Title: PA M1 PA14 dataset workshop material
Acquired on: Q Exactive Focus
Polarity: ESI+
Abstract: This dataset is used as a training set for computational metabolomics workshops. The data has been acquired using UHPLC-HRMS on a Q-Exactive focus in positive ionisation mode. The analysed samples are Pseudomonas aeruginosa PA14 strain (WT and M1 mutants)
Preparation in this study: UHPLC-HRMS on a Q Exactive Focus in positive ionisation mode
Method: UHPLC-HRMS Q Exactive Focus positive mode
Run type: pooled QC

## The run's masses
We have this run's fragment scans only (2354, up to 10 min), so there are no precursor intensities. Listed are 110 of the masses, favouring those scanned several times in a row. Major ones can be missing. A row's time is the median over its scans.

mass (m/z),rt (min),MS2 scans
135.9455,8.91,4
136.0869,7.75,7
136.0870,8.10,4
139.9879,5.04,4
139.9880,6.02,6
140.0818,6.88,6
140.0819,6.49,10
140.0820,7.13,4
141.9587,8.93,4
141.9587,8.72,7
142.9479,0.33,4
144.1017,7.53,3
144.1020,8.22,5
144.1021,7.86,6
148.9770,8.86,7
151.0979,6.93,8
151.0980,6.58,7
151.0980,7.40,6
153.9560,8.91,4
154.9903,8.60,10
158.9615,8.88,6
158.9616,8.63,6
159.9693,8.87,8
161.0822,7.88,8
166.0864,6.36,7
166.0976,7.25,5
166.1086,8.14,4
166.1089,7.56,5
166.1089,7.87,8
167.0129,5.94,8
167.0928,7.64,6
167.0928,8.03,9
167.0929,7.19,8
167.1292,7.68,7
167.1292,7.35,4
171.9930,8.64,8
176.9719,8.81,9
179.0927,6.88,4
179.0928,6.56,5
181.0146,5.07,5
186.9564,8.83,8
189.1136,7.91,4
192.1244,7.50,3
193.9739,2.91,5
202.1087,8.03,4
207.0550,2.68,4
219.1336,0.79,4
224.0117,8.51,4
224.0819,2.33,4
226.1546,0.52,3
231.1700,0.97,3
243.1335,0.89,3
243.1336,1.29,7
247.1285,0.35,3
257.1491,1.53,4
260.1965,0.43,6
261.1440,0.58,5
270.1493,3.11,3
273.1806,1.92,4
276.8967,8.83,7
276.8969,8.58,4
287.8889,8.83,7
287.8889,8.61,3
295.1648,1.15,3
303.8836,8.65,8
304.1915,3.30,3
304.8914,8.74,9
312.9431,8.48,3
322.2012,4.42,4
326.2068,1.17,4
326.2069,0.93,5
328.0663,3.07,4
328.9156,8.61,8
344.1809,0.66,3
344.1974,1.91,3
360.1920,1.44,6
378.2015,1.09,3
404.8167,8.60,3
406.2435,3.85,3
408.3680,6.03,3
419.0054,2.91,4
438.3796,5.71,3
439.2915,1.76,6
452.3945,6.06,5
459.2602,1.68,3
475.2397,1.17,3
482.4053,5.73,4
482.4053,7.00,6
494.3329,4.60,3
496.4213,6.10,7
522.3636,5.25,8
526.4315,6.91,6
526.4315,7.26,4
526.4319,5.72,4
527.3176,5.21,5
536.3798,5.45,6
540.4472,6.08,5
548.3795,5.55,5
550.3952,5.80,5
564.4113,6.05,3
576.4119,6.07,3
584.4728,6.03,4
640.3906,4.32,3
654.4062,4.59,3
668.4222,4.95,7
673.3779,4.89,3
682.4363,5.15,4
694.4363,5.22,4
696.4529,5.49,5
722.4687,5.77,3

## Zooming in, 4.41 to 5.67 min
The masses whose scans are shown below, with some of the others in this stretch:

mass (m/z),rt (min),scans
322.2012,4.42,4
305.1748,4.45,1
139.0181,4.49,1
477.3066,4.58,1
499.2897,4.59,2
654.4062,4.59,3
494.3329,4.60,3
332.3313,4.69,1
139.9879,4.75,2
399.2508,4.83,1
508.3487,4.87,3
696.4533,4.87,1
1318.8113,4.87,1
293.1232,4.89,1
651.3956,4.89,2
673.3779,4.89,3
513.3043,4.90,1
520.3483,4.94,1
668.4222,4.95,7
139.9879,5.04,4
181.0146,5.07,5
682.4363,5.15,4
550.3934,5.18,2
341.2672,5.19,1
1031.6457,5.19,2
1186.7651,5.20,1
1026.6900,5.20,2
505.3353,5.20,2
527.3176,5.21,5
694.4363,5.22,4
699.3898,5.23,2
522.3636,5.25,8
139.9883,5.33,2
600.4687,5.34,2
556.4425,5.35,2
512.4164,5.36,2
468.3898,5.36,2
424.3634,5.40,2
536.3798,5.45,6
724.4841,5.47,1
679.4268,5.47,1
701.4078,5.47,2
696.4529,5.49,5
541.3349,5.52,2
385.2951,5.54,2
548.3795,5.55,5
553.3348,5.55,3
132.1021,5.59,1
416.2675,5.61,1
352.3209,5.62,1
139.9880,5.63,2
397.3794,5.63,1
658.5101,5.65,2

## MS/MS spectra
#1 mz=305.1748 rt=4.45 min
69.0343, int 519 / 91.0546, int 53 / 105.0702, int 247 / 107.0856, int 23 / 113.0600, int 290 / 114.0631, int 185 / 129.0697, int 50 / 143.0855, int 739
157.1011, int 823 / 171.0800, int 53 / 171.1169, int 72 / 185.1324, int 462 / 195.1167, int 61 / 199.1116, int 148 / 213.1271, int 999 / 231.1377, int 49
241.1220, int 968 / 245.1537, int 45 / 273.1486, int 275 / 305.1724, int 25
Ion formula C18H25O4+; adduct and structure open. (p = 0.99).
Peak formulas, by exact mass:
- 69.0343: C4H5O+
- 91.0546: C7H7+
- 105.0702: C8H9+
- 113.0600: C6H9O2+ loss of C12H16O2
- 129.0697: C10H9+ loss of C8H16O4
- 143.0855: C11H11+ loss of C7H14O4
- 157.1011: C12H13+ loss of C6H12O4
- 171.0800: C12H11O+ loss of C6H14O3
- 171.1169: C13H15+ loss of C5H10O4
- 185.1324: C14H17+ loss of C4H8O4
- 195.1167: C15H15+
- 199.1116: C14H15O+ loss of C4H10O3
- 213.1271: C15H17O+ loss of C3H8O3
- 231.1377: C15H19O2+ loss of C3H6O2
- 241.1220: C16H17O2+
- 245.1537: C16H21O2+ loss of C2H4O2
- 273.1486: C17H21O3+ loss of CH4O
- 305.1724: C18H25O4+ precursor

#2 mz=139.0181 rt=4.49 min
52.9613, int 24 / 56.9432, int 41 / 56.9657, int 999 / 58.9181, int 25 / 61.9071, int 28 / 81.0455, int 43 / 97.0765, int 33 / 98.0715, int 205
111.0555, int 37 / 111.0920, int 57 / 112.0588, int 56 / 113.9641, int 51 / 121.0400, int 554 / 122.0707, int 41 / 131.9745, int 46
Reads as calcium adduct ion (CaC4H7N2O+). (p = 0.92)

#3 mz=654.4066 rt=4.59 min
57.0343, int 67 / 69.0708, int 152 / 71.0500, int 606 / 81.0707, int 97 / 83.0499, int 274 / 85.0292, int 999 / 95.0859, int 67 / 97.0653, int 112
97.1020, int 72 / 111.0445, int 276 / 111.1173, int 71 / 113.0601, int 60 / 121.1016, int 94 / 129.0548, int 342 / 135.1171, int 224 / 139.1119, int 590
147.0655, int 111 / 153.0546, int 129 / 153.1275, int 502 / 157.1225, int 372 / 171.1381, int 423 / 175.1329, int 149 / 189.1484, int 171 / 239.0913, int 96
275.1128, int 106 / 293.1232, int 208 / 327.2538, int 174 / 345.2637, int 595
Likely formula C31H56O13 ([M+NH4]+, ion C31H60NO13+). (p = 1.00). Likely class: Fatty Acyls.
Peak formulas, by exact mass:
- 57.0343: C3H5O+
- 69.0708: C5H9+
- 71.0500: C4H7O+
- 81.0707: C6H9+
- 83.0499: C5H7O+
- 85.0292: C4H5O2+
- 95.0859: C7H11+
- 97.0653: C6H9O+
- 97.1020: C7H13+
- 111.0445: C6H7O2+
- 111.1173: C8H15+
- 113.0601: C6H9O2+
- 121.1016: C9H13+
- 129.0548: C6H9O3+
- 135.1171: C10H15+
- 139.1119: C9H15O+
- 147.0655: C6H11O4+
- 153.0546: C8H9O3+
- 153.1275: C10H17O+
- 157.1225: C9H17O2+
- 171.1381: C10H19O2+
- 175.1329: C9H19O3+
- 189.1484: C10H21O3+
- 239.0913: C12H15O5+
- 275.1128: C12H19O7+
- 293.1232: C12H21O8+
- 327.2538: C19H35O4+
- 345.2637: C19H37O5+

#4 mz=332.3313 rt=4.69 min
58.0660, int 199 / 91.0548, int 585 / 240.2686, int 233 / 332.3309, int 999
[M]+ of C23H42N: Benzyl-dimethyl-tetradecylammonium, CCCCCCCCCCCCCC[N+](C)(C)Cc1ccccc1, or an isomer much like it. (p = 0.97). Likely class: Benzene and substituted derivatives.
Peak formulas, by exact mass:
- 58.0660: C3H8N+
- 91.0548: C7H7+
- 240.2686: C16H34N+ loss of C7H8
- 332.3309: C23H42N+ precursor

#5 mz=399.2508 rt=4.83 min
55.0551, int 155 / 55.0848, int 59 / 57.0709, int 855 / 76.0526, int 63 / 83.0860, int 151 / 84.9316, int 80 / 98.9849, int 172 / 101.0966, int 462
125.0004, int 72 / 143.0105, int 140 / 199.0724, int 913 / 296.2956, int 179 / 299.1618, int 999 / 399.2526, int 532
C18H39O7P, seen as [M+H]+; assigned to Tri(butoxyethyl)phosphate, CCCCOCCOP(=O)(OCCOCCCC)OCCOCCCC. (p = 0.96). Likely class: Organic phosphoric acids and derivatives.
Peak formulas, by exact mass:
- 55.0551: C4H7+
- 57.0709: C4H9+ from *CCCC
- 83.0860: C6H11+
- 98.9849: H4O4P+
- 101.0966: C6H13O+ from *CCOCCCC
- 125.0004: C2H6O4P+
- 143.0105: C2H8O5P+
- 199.0724: C6H16O5P+
- 299.1618: C12H28O6P+ from *OP(=O)(OCCOCCCC)OCCOCCCC
- 399.2526: C18H40O7P+ precursor
Candidates for C18H39O7P [M+H]+, with the chance of each:
- Tri(butoxyethyl)phosphate, CCCCOCCOP(=O)(OCCOCCCC)OCCOCCCC 0.96
- other 0.04

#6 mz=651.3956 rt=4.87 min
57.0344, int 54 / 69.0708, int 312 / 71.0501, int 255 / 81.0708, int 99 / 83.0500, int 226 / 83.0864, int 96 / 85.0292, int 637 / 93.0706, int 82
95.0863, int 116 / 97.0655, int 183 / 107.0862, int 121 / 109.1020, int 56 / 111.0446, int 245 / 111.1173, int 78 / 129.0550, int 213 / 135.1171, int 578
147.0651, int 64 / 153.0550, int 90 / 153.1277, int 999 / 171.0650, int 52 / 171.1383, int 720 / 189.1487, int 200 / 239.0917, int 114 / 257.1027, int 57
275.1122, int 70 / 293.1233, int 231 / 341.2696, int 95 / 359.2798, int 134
Likely formula C32H58O13 ([M+H]+, ion C32H59O13+). (p = 1.00).
Peak formulas, by exact mass:
- 57.0344: C3H5O+
- 69.0708: C5H9+
- 71.0501: C4H7O+
- 81.0708: C6H9+
- 83.0500: C5H7O+
- 83.0864: C6H11+
- 85.0292: C4H5O2+
- 93.0706: C7H9+
- 95.0863: C7H11+
- 97.0655: C6H9O+
- 107.0862: C8H11+
- 109.1020: C8H13+
- 111.0446: C6H7O2+
- 111.1173: C8H15+
- 129.0550: C6H9O3+
- 135.1171: C10H15+
- 147.0651: C6H11O4+
- 153.0550: C8H9O3+
- 153.1277: C10H17O+
- 171.0650: C8H11O4+
- 171.1383: C10H19O2+
- 189.1487: C10H21O3+
- 239.0917: C12H15O5+
- 257.1027: C12H17O6+
- 275.1122: C12H19O7+
- 293.1233: C12H21O8+
- 341.2696: C20H37O4+
- 359.2798: C20H39O5+
Candidates for C32H58O13 [M+H]+, with the chance of each:
- Rha-Rha-C10-C10, CCCCCCCC(CC(=O)O)OC(=O)CC(CCCCCCC)OC1OC(C)C(O)C(O)C1OC1OC(C)C(O)C(O)C1O 0.20
- CCCCCCCC(CC(=O)O)OC(=O)CC(CCCCCCC)OC1OC(C)C(O)C(OC2OC(C)C(O)C(O)C2O)C1O 0.05
- other 0.75

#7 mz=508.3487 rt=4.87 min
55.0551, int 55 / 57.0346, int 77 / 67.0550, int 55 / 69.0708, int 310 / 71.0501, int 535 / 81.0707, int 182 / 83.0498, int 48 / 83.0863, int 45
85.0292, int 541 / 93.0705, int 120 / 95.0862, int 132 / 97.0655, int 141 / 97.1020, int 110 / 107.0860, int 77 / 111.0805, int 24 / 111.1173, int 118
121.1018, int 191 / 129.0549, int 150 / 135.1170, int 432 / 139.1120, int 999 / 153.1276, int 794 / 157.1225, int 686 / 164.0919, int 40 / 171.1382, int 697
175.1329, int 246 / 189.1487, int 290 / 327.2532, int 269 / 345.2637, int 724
Likely formula C25H46O9 ([M+NH4]+, ion C25H50NO9+). (p = 1.00). Likely class: Fatty Acyls.
Peak formulas, by exact mass:
- 55.0551: C4H7+
- 67.0550: C5H7+
- 69.0708: C5H9+
- 71.0501: C4H7O+
- 81.0707: C6H9+
- 83.0498: C5H7O+
- 83.0863: C6H11+
- 85.0292: C4H5O2+
- 93.0705: C7H9+
- 95.0862: C7H11+
- 97.0655: C6H9O+
- 97.1020: C7H13+
- 107.0860: C8H11+
- 111.1173: C8H15+
- 121.1018: C9H13+
- 129.0549: C6H9O3+
- 135.1170: C10H15+
- 139.1120: C9H15O+
- 153.1276: C10H17O+
- 157.1225: C9H17O2+
- 164.0919: C6H14NO4+
- 171.1382: C10H19O2+
- 175.1329: C9H19O3+
- 189.1487: C10H21O3+
- 327.2532: C19H35O4+ loss of C6H15NO5
- 345.2637: C19H37O5+ loss of C6H13NO4
Candidates for C25H46O9 [M+NH4]+, with the chance of each:
- CCCCCCCC(CC(=O)O)OC(=O)CC(CCCCCC)OC1OC(C)C(O)C(O)C1O 0.13
- CCCCCCCC(CC(=O)OC(CCCCCC)CC(=O)O)OC1OC(C)C(O)C(O)C1O (in silico) 0.05
- other 0.82

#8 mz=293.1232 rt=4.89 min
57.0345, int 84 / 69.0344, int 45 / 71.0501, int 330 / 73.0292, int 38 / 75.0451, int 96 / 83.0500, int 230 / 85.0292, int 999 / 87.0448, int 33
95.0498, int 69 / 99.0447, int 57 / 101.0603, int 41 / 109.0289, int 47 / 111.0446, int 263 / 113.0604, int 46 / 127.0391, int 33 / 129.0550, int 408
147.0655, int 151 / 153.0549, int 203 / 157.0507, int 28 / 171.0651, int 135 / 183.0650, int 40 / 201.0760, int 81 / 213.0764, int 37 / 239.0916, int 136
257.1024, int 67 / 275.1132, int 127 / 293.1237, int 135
Ion formula C12H21O8+; adduct and structure open. (p = 1.00).
Peak formulas, by exact mass:
- 69.0344: C4H5O+
- 71.0501: C4H7O+
- 83.0500: C5H7O+
- 85.0292: C4H5O2+
- 95.0498: C6H7O+ loss of C6H14O7
- 99.0447: C5H7O2+ loss of C7H14O6
- 101.0603: C5H9O2+ loss of C7H12O6
- 109.0289: C6H5O2+
- 111.0446: C6H7O2+ loss of C6H14O6
- 113.0604: C6H9O2+ loss of C6H12O6
- 129.0550: C6H9O3+ loss of C6H12O5
- 147.0655: C6H11O4+ loss of C6H10O4
- 153.0549: C8H9O3+
- 171.0651: C8H11O4+ loss of C4H10O4
- 201.0760: C9H13O5+ loss of C3H8O3
- 239.0916: C12H15O5+ loss of 3 H2O
- 257.1024: C12H17O6+ loss of 2 H2O
- 275.1132: C12H19O7+ loss of H2O
- 293.1237: C12H21O8+ precursor

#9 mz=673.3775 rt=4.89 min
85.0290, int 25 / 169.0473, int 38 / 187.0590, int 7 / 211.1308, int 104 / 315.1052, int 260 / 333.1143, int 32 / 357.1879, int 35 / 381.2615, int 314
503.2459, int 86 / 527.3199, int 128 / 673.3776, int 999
Elutes with scan 6, and the two masses fit one molecule, C32H58O13, as [M+H]+ there and [M+Na]+ here. Tentatively Rha-Rha-C10-C10, CCCCCCCC(CC(=O)O)OC(=O)CC(CCCCCCC)OC1OC(C)C(O)C(O)C1OC1OC(C)C(O)C(O)C1O or a related isomer (C32H58O13, [M+Na]+). (p = 0.66). Likely class: Fatty Acyls.
Peak formulas, by exact mass:
- 85.0290: C4H5O2+
- 169.0473: C6H10NaO4+
- 211.1308: C10H20NaO3+
- 315.1052: C12H20NaO8+
- 333.1143: C12H22NaO9+
- 357.1879: C16H30NaO7+
- 381.2615: C20H38NaO5+
- 503.2459: C22H40NaO11+ loss of C10H18O2
- 527.3199: C26H48NaO9+ loss of C6H10O4
- 673.3776: C32H58NaO13+ precursor

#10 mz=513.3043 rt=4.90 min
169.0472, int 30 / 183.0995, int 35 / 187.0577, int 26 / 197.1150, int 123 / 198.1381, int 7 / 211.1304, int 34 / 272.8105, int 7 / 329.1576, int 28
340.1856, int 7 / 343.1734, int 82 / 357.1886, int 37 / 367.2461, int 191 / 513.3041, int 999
Comes out with scan 7, and together they fit one molecule, C25H46O9, as [M+NH4]+ there and [M+Na]+ here. That would make the ion C25H46NaO9+.
Peak formulas, by exact mass:
- 169.0472: C6H10NaO4+
- 183.0995: C8H16NaO3+
- 187.0577: C6H12NaO5+
- 197.1150: C9H18NaO3+
- 211.1304: C10H20NaO3+
- 329.1576: C14H26NaO7+ loss of C11H20O2
- 343.1734: C15H28NaO7+ loss of C10H18O2
- 357.1886: C16H30NaO7+ loss of C9H16O2
- 367.2461: C19H36NaO5+ loss of C6H10O4
- 513.3041: C25H46NaO9+ precursor
Candidates for C25H46O9 [M+Na]+, with the chance of each:
- CCCCCCCC(CC(=O)O)OC(=O)CC(CCCCCC)OC1OC(C)C(O)C(O)C1O 0.24
- CCCCCCCC(CC(=O)OC(CCCCCC)CC(=O)O)OC1OC(C)C(O)C(O)C1O (in silico) 0.03
- other 0.73

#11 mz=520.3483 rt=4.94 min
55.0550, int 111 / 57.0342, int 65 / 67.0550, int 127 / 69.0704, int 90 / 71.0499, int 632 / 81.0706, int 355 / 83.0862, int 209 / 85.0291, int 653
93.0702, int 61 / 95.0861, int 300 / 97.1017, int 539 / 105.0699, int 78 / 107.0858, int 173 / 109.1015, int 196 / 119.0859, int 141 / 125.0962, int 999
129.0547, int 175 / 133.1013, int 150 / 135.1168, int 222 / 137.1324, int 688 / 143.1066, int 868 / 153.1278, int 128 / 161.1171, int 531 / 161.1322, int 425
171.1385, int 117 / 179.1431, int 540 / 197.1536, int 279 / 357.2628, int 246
Likely formula C26H46O9 ([M+NH4]+, ion C26H50NO9+). (p = 0.95).
Peak formulas, by exact mass:
- 55.0550: C4H7+
- 57.0342: C3H5O+
- 67.0550: C5H7+
- 69.0704: C5H9+
- 71.0499: C4H7O+
- 81.0706: C6H9+
- 83.0862: C6H11+
- 85.0291: C4H5O2+
- 93.0702: C7H9+
- 95.0861: C7H11+
- 97.1017: C7H13+
- 105.0699: C8H9+
- 107.0858: C8H11+
- 109.1015: C8H13+
- 119.0859: C9H11+
- 125.0962: C8H13O+
- 129.0547: C6H9O3+
- 133.1013: C10H13+
- 135.1168: C10H15+
- 137.1324: C10H17+
- 143.1066: C8H15O2+
- 153.1278: C10H17O+
- 161.1171: C8H17O3+
- 161.1322: C12H17+
- 171.1385: C10H19O2+
- 179.1431: C12H19O+
- 197.1536: C12H21O2+
- 357.2628: C20H37O5+ loss of C6H13NO4

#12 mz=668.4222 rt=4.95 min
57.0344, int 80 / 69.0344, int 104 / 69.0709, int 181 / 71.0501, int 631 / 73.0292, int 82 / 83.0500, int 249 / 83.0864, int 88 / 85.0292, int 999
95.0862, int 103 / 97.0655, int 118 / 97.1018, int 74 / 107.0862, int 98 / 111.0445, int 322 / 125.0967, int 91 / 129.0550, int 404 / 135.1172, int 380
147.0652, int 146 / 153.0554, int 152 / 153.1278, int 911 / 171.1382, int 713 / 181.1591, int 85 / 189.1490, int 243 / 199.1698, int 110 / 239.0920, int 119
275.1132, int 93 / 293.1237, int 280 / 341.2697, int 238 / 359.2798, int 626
Appears at about the same time as scan 9, and the two masses fit one molecule, C32H58O13, as [M+Na]+ there and [M+NH4]+ here. The ion is then C32H62NO13+.
Peak formulas, by exact mass:
- 57.0344: C3H5O+
- 69.0344: C4H5O+
- 69.0709: C5H9+
- 71.0501: C4H7O+
- 73.0292: C3H5O2+
- 83.0500: C5H7O+
- 83.0864: C6H11+
- 85.0292: C4H5O2+
- 95.0862: C7H11+
- 97.0655: C6H9O+
- 97.1018: C7H13+
- 107.0862: C8H11+
- 111.0445: C6H7O2+
- 125.0967: C8H13O+
- 129.0550: C6H9O3+
- 135.1172: C10H15+
- 147.0652: C6H11O4+
- 153.0554: C8H9O3+
- 153.1278: C10H17O+
- 171.1382: C10H19O2+
- 181.1591: C12H21O+
- 189.1490: C10H21O3+
- 199.1698: C12H23O2+
- 239.0920: C12H15O5+
- 275.1132: C12H19O7+
- 293.1237: C12H21O8+
- 341.2697: C20H37O4+
- 359.2798: C20H39O5+
Candidates for C32H58O13 [M+NH4]+, with the chance of each:
- Rha-Rha-C10-C10, CCCCCCCC(CC(=O)O)OC(=O)CC(CCCCCCC)OC1OC(C)C(O)C(O)C1OC1OC(C)C(O)C(O)C1O 0.33
- CCCCCCCC(CC(=O)O)OC(=O)CC(CCCCCCC)OC1OC(C)C(O)C(OC2OC(C)C(O)C(O)C2O)C1O 0.06
- other 0.61

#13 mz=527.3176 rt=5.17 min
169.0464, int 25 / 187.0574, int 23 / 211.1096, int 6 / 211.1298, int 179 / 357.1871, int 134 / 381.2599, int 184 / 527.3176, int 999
Likely Rha-C10-C10, CCCCCCCC(CC(=O)O)OC(=O)CC(CCCCCCC)OC1OC(C)C(O)C(O)C1O or a close isomer (C26H48O9, [M+Na]+). (p = 0.80).
Peak formulas, by exact mass:
- 169.0464: C6H10NaO4+
- 187.0574: C6H12NaO5+
- 211.1298: C10H20NaO3+
- 357.1871: C16H30NaO7+ loss of C10H18O2
- 381.2599: C20H38NaO5+ loss of C6H10O4
- 527.3176: C26H48NaO9+ precursor

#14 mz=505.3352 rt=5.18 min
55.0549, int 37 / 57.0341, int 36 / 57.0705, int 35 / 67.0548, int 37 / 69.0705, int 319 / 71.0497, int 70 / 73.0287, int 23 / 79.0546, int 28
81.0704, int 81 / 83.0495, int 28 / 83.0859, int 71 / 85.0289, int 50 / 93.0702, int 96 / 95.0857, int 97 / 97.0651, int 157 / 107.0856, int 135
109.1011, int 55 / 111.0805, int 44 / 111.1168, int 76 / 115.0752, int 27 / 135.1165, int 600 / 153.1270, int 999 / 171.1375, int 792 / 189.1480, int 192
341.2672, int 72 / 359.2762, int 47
Appears at about the same time as scan 13, and the two masses fit one molecule, C26H48O9, as [M+Na]+ there and [M+H]+ here. Level 3: C26H48O9 | [M+H]+ | Rha-C10-C10 or isomer | CCCCCCCC(CC(=O)O)OC(=O)CC(CCCCCCC)OC1OC(C)C(O)C(O)C1O. Compound class: Lipids and lipid-like molecules / Fatty Acyls.
Peak formulas, by exact mass:
- 79.0546: C6H7+
- 81.0704: C6H9+
- 83.0495: C5H7O+
- 83.0859: C6H11+
- 85.0289: C4H5O2+
- 93.0702: C7H9+
- 95.0857: C7H11+
- 97.0651: C6H9O+
- 107.0856: C8H11+
- 109.1011: C8H13+
- 111.0805: C7H11O+
- 111.1168: C8H15+
- 115.0752: C6H11O2+
- 135.1165: C10H15+
- 153.1270: C10H17O+
- 171.1375: C10H19O2+
- 189.1480: C10H21O3+
- 341.2672: C20H37O4+ loss of C6H12O5

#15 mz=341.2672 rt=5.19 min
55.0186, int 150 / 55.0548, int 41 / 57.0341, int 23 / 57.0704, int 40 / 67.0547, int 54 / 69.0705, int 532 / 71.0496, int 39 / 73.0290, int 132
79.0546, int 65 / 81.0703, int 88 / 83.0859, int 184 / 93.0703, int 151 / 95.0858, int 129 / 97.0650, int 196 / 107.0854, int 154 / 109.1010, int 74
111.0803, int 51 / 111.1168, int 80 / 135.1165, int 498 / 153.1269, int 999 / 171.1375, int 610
Ion formula C20H37O4+; adduct and structure open. (p = 1.00).
Peak formulas, by exact mass:
- 55.0186: C3H3O+
- 55.0548: C4H7+
- 67.0547: C5H7+
- 69.0705: C5H9+
- 73.0290: C3H5O2+
- 79.0546: C6H7+
- 81.0703: C6H9+
- 83.0859: C6H11+
- 93.0703: C7H9+
- 95.0858: C7H11+
- 97.0650: C6H9O+
- 107.0854: C8H11+
- 109.1010: C8H13+
- 111.0803: C7H11O+
- 111.1168: C8H15+
- 135.1165: C10H15+
- 153.1269: C10H17O+ loss of C10H20O3
- 171.1375: C10H19O2+ loss of C10H18O2

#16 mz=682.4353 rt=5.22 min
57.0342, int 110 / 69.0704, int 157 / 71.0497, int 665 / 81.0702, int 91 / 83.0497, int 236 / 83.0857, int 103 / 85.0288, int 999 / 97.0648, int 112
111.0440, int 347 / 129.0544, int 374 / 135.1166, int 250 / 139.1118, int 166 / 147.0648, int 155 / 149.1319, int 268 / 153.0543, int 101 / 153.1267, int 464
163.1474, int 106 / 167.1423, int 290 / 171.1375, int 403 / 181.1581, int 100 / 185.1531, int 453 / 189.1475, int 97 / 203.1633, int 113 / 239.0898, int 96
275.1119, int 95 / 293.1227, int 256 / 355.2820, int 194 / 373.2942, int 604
Likely formula C33H60O13 ([M+NH4]+, ion C33H64NO13+). (p = 0.99).
Peak formulas, by exact mass:
- 57.0342: C3H5O+
- 69.0704: C5H9+
- 71.0497: C4H7O+
- 81.0702: C6H9+
- 83.0497: C5H7O+
- 83.0857: C6H11+
- 85.0288: C4H5O2+
- 97.0648: C6H9O+
- 111.0440: C6H7O2+
- 129.0544: C6H9O3+
- 135.1166: C10H15+
- 139.1118: C9H15O+
- 147.0648: C6H11O4+
- 149.1319: C11H17+
- 153.0543: C8H9O3+
- 153.1267: C10H17O+
- 163.1474: C12H19+
- 167.1423: C11H19O+
- 171.1375: C10H19O2+
- 181.1581: C12H21O+
- 185.1531: C11H21O2+
- 203.1633: C11H23O3+
- 275.1119: C12H19O7+
- 293.1227: C12H21O8+
- 373.2942: C21H41O5+

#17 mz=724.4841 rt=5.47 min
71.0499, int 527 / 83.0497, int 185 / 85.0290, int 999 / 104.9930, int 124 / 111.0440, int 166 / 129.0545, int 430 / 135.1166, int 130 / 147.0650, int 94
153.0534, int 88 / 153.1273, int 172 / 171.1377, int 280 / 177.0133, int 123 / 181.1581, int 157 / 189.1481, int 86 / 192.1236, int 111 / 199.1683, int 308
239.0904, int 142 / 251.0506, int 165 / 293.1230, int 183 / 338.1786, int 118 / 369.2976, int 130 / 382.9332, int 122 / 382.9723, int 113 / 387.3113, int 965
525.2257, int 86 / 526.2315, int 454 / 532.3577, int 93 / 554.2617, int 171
Likely formula C36H66O13 ([M+NH4]+, ion C36H70NO13+). (p = 0.98).
Peak formulas, by exact mass:
- 71.0499: C4H7O+
- 83.0497: C5H7O+
- 85.0290: C4H5O2+
- 111.0440: C6H7O2+
- 129.0545: C6H9O3+
- 135.1166: C10H15+
- 147.0650: C6H11O4+
- 153.1273: C10H17O+
- 171.1377: C10H19O2+
- 181.1581: C12H21O+
- 189.1481: C10H21O3+
- 192.1236: C8H18NO4+
- 239.0904: C12H15O5+
- 293.1230: C12H21O8+
- 387.3113: C22H43O5+
Candidates for C36H66O13 [M+NH4]+, with the chance of each:
- CCCCCCCCCC(CC(=O)O)OC(=O)CC(CCCCCCCCC)OC1OC(C)C(O)C(O)C1OC1OC(C)C(O)C(O)C1O 0.10
- other 0.90

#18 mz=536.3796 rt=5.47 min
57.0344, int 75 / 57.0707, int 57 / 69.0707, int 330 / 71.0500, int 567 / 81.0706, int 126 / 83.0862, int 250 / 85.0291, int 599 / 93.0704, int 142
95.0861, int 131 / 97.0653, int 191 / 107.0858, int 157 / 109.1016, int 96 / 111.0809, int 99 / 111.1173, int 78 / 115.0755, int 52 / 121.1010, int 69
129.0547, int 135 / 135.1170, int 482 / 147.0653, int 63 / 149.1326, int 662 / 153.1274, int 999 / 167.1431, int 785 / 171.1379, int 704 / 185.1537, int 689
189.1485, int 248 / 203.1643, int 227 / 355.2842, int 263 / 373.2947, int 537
Likely formula C27H50O9 ([M+NH4]+, ion C27H54NO9+). (p = 1.00). Likely class: Fatty Acyls.
Peak formulas, by exact mass:
- 57.0344: C3H5O+
- 57.0707: C4H9+
- 69.0707: C5H9+
- 71.0500: C4H7O+
- 81.0706: C6H9+
- 83.0862: C6H11+
- 85.0291: C4H5O2+
- 93.0704: C7H9+
- 95.0861: C7H11+
- 97.0653: C6H9O+
- 107.0858: C8H11+
- 109.1016: C8H13+
- 111.0809: C7H11O+
- 111.1173: C8H15+
- 115.0755: C6H11O2+
- 121.1010: C9H13+
- 129.0547: C6H9O3+
- 135.1170: C10H15+
- 147.0653: C6H11O4+
- 149.1326: C11H17+
- 153.1274: C10H17O+
- 167.1431: C11H19O+
- 171.1379: C10H19O2+
- 185.1537: C11H21O2+
- 189.1485: C10H21O3+
- 203.1643: C11H23O3+
- 355.2842: C21H39O4+ loss of C6H15NO5
- 373.2947: C21H41O5+ loss of C6H13NO4
Candidates for C27H50O9 [M+NH4]+, with the chance of each:
- CCCCCCCCC(CC(=O)OC(CCCCCCC)CC(=O)O)OC1OC(C)C(O)C(O)C1O 0.07
- CCCCCCCCC(CC(=O)O)OC(=O)CC(CCCCCCC)OC1OC(C)C(O)C(O)C1O (in silico) 0.03
- other 0.90

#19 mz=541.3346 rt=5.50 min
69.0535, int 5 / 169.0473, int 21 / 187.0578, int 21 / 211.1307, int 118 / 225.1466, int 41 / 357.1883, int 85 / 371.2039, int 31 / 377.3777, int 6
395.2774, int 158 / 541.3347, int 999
Elutes with scan 18, and together they fit one molecule, C27H50O9, as [M+NH4]+ there and [M+Na]+ here. So this ion is probably C27H50NaO9+.
Peak formulas, by exact mass:
- 169.0473: C6H10NaO4+
- 187.0578: C6H12NaO5+
- 211.1307: C10H20NaO3+
- 225.1466: C11H22NaO3+
- 357.1883: C16H30NaO7+ loss of C11H20O2
- 371.2039: C17H32NaO7+ loss of C10H18O2
- 395.2774: C21H40NaO5+ loss of C6H10O4
- 541.3347: C27H50NaO9+ precursor
Candidates for C27H50O9 [M+Na]+, with the chance of each:
- CCCCCCCCC(CC(=O)OC(CCCCCCC)CC(=O)O)OC1OC(C)C(O)C(O)C1O 0.07
- CCCCCCCCC(CC(=O)O)OC(=O)CC(CCCCCCC)OC1OC(C)C(O)C(O)C1O (in silico) 0.06
- other 0.87

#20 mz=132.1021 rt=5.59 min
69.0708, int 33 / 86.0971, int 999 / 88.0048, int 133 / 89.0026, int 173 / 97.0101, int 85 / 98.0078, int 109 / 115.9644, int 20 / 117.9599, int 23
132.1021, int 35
Likely formula C6H13NO2 ([M+H]+, ion C6H14NO2+). (p = 1.00). Likely class: Carboxylic acids and derivatives.
Peak formulas, by exact mass:
- 86.0971: C5H12N+ loss of CH2O2
- 132.1021: C6H14NO2+ precursor
Candidates for C6H13NO2 [M+H]+, with the chance of each:
- Leucine, CC(C)CC(N)C(=O)O 0.13
- Isoleucine, CCC(C)C(N)C(=O)O 0.06
- Norleucine, CCCCC(N)C(=O)O 0.04
- other 0.77

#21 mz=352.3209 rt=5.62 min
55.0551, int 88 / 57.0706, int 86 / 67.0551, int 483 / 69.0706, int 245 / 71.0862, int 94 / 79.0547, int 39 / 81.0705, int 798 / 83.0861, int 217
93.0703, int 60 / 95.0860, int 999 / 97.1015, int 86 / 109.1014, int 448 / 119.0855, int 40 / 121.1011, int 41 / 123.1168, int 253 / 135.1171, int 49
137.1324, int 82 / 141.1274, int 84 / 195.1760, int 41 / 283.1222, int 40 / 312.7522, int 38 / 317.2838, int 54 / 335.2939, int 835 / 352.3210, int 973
Ion formula C22H42NO2+; adduct and structure open. (p = 1.00). Likely class: Fatty Acyls.
Peak formulas, by exact mass:
- 55.0551: C4H7+
- 57.0706: C4H9+
- 67.0551: C5H7+
- 69.0706: C5H9+
- 71.0862: C5H11+
- 81.0705: C6H9+
- 83.0861: C6H11+
- 93.0703: C7H9+
- 95.0860: C7H11+
- 97.1015: C7H13+
- 109.1014: C8H13+
- 119.0855: C9H11+
- 121.1011: C9H13+
- 123.1168: C9H15+
- 135.1171: C10H15+
- 137.1324: C10H17+
- 141.1274: C9H17O+
- 317.2838: C22H37O+ loss of H2O + NH3
- 335.2939: C22H39O2+ loss of NH3
- 352.3210: C22H42NO2+ precursor

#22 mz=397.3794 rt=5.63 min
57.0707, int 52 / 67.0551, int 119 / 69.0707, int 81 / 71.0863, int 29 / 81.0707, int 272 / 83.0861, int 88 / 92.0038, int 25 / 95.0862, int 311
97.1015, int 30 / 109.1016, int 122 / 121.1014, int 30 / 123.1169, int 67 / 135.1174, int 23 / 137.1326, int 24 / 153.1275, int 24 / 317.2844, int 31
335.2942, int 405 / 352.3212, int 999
Formula candidates: C24H49N2O2+ 0.20. Neutral losses: C2H7N to 352.3212. Small ions: 123.1169 C9H15+, 109.1016 C8H13+, 95.0862 C7H11+, 83.0861 C6H11+.

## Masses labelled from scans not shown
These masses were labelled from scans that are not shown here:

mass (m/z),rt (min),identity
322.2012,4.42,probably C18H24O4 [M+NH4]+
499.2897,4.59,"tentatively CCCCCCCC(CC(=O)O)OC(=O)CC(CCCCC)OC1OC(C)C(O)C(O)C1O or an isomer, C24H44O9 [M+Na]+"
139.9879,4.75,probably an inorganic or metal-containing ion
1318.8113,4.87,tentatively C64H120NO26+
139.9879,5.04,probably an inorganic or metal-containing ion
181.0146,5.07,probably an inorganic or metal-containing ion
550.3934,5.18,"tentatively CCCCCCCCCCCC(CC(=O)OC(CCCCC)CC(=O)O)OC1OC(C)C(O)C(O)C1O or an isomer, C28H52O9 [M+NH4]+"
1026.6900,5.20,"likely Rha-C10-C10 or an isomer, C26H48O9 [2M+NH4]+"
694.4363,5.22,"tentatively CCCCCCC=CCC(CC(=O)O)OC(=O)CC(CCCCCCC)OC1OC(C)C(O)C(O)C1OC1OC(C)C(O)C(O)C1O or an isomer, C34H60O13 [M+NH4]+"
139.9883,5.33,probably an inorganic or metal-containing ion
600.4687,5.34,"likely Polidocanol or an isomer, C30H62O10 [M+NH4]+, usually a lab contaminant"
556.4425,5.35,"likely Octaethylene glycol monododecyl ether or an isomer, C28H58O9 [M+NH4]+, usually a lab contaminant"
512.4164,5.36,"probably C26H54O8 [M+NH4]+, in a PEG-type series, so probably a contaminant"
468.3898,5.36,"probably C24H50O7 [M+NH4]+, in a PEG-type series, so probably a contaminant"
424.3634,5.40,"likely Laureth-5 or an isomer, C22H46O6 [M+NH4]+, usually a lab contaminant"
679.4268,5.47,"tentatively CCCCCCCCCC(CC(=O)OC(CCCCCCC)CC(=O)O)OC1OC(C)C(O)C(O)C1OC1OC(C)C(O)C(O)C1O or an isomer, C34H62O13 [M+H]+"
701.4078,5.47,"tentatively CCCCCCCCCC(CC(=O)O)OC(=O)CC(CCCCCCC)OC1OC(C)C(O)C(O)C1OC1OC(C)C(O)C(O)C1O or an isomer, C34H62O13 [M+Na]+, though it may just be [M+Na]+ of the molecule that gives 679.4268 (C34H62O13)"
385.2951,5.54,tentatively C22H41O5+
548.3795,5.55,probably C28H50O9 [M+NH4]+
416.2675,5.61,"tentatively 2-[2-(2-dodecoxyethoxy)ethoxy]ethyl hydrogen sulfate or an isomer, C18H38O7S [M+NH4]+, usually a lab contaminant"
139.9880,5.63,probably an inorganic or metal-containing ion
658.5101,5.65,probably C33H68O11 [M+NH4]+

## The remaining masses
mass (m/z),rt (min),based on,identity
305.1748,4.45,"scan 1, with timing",probably [M+H]+ of the molecule that gives 322.2012 (C18H24O4)
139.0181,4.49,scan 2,probably a calcium adduct ion
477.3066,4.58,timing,probably [M+H]+ of the molecule that gives 499.2897 (C24H44O9)
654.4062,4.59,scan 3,probably C31H56O13 [M+NH4]+
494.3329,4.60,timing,probably [M+NH4]+ of the molecule that gives 499.2897 (C24H44O9)
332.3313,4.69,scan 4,"Benzyl-dimethyl-tetradecylammonium or an isomer, C23H42N [M]+, usually a lab contaminant"
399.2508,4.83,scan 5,"Tri(butoxyethyl)phosphate, C18H39O7P [M+H]+, usually a lab contaminant"
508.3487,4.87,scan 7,probably C25H46O9 [M+NH4]+
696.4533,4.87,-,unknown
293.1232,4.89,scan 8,C12H21O8+
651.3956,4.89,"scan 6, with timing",probably [M+H]+ of the molecule that gives 673.3779 (tentatively Rha-Rha-C10-C10 or an isomer)
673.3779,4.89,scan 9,"tentatively Rha-Rha-C10-C10 or an isomer, C32H58O13 [M+Na]+"
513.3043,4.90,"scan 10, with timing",probably [M+Na]+ of the molecule that gives 508.3487 (C25H46O9)
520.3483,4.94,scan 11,probably C26H46O9 [M+NH4]+
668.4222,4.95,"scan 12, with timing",probably [M+NH4]+ of the molecule that gives 673.3779 (tentatively Rha-Rha-C10-C10 or an isomer)
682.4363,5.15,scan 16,probably C33H60O13 [M+NH4]+
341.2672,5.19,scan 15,C20H37O4+
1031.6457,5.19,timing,probably [2M+Na]+ of the molecule that gives 527.3176 (likely Rha-C10-C10 or an isomer)
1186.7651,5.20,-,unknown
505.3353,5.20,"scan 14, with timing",probably [M+H]+ of the molecule that gives 527.3176 (likely Rha-C10-C10 or an isomer)
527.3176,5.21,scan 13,"likely Rha-C10-C10 or an isomer, C26H48O9 [M+Na]+"
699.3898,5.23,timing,probably [M+Na]+ of the molecule that gives 694.4363 (C34H60O13)
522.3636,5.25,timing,probably [M+NH4]+ of the molecule that gives 527.3176 (likely Rha-C10-C10 or an isomer)
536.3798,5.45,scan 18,probably C27H50O9 [M+NH4]+
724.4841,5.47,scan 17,probably C36H66O13 [M+NH4]+
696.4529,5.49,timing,probably [M+NH4]+ of the molecule that gives 679.4268 (C34H62O13)
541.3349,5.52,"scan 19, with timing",probably [M+Na]+ of the molecule that gives 536.3798 (C27H50O9)
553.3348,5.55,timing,probably [M+Na]+ of the molecule that gives 548.3795 (C28H50O9)
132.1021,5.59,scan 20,probably C6H13NO2 [M+H]+
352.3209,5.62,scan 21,C22H42NO2+
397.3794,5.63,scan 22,unknown

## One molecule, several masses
- At 4.42 min, 2 masses probably come from one molecule, C18H24O4: 322.2012 [M+NH4]+ and 305.1748 [M+H]+.
- At 4.59 min, 3 masses probably come from one molecule, tentatively CCCCCCCC(CC(=O)O)OC(=O)CC(CCCCC)OC1OC(C)C(O)C(O)C1O or an isomer (C24H44O9): 499.2897 [M+Na]+, 477.3066 [M+H]+ and 494.3329 [M+NH4]+.
- At 4.87 min, 2 masses probably come from one molecule, C25H46O9: 508.3487 [M+NH4]+ and 513.3043 [M+Na]+.
- At 4.89 min, 3 masses probably come from one molecule, tentatively Rha-Rha-C10-C10 or an isomer (C32H58O13): 673.3779 [M+Na]+, 651.3956 [M+H]+ and 668.4222 [M+NH4]+.
- At 5.21 min, 4 masses probably come from one molecule, likely Rha-C10-C10 or an isomer (C26H48O9): 527.3176 [M+Na]+, 505.3353 [M+H]+, 522.3636 [M+NH4]+ and 1031.6457 [2M+Na]+.
- At 5.22 min, 2 masses probably come from one molecule, tentatively CCCCCCC=CCC(CC(=O)O)OC(=O)CC(CCCCCCC)OC1OC(C)C(O)C(O)C1OC1OC(C)C(O)C(O)C1O or an isomer (C34H60O13): 694.4363 [M+NH4]+ and 699.3898 [M+Na]+.
- At 5.45 min, 2 masses probably come from one molecule, C27H50O9: 536.3798 [M+NH4]+ and 541.3349 [M+Na]+.
- At 5.47 min, 2 masses probably come from one molecule, tentatively CCCCCCCCCC(CC(=O)OC(CCCCCCC)CC(=O)O)OC1OC(C)C(O)C(O)C1OC1OC(C)C(O)C(O)C1O or an isomer (C34H62O13): 679.4268 [M+H]+ and 696.4529 [M+NH4]+.
- At 5.55 min, 2 masses probably come from one molecule, C28H50O9: 548.3795 [M+NH4]+ and 553.3348 [M+Na]+.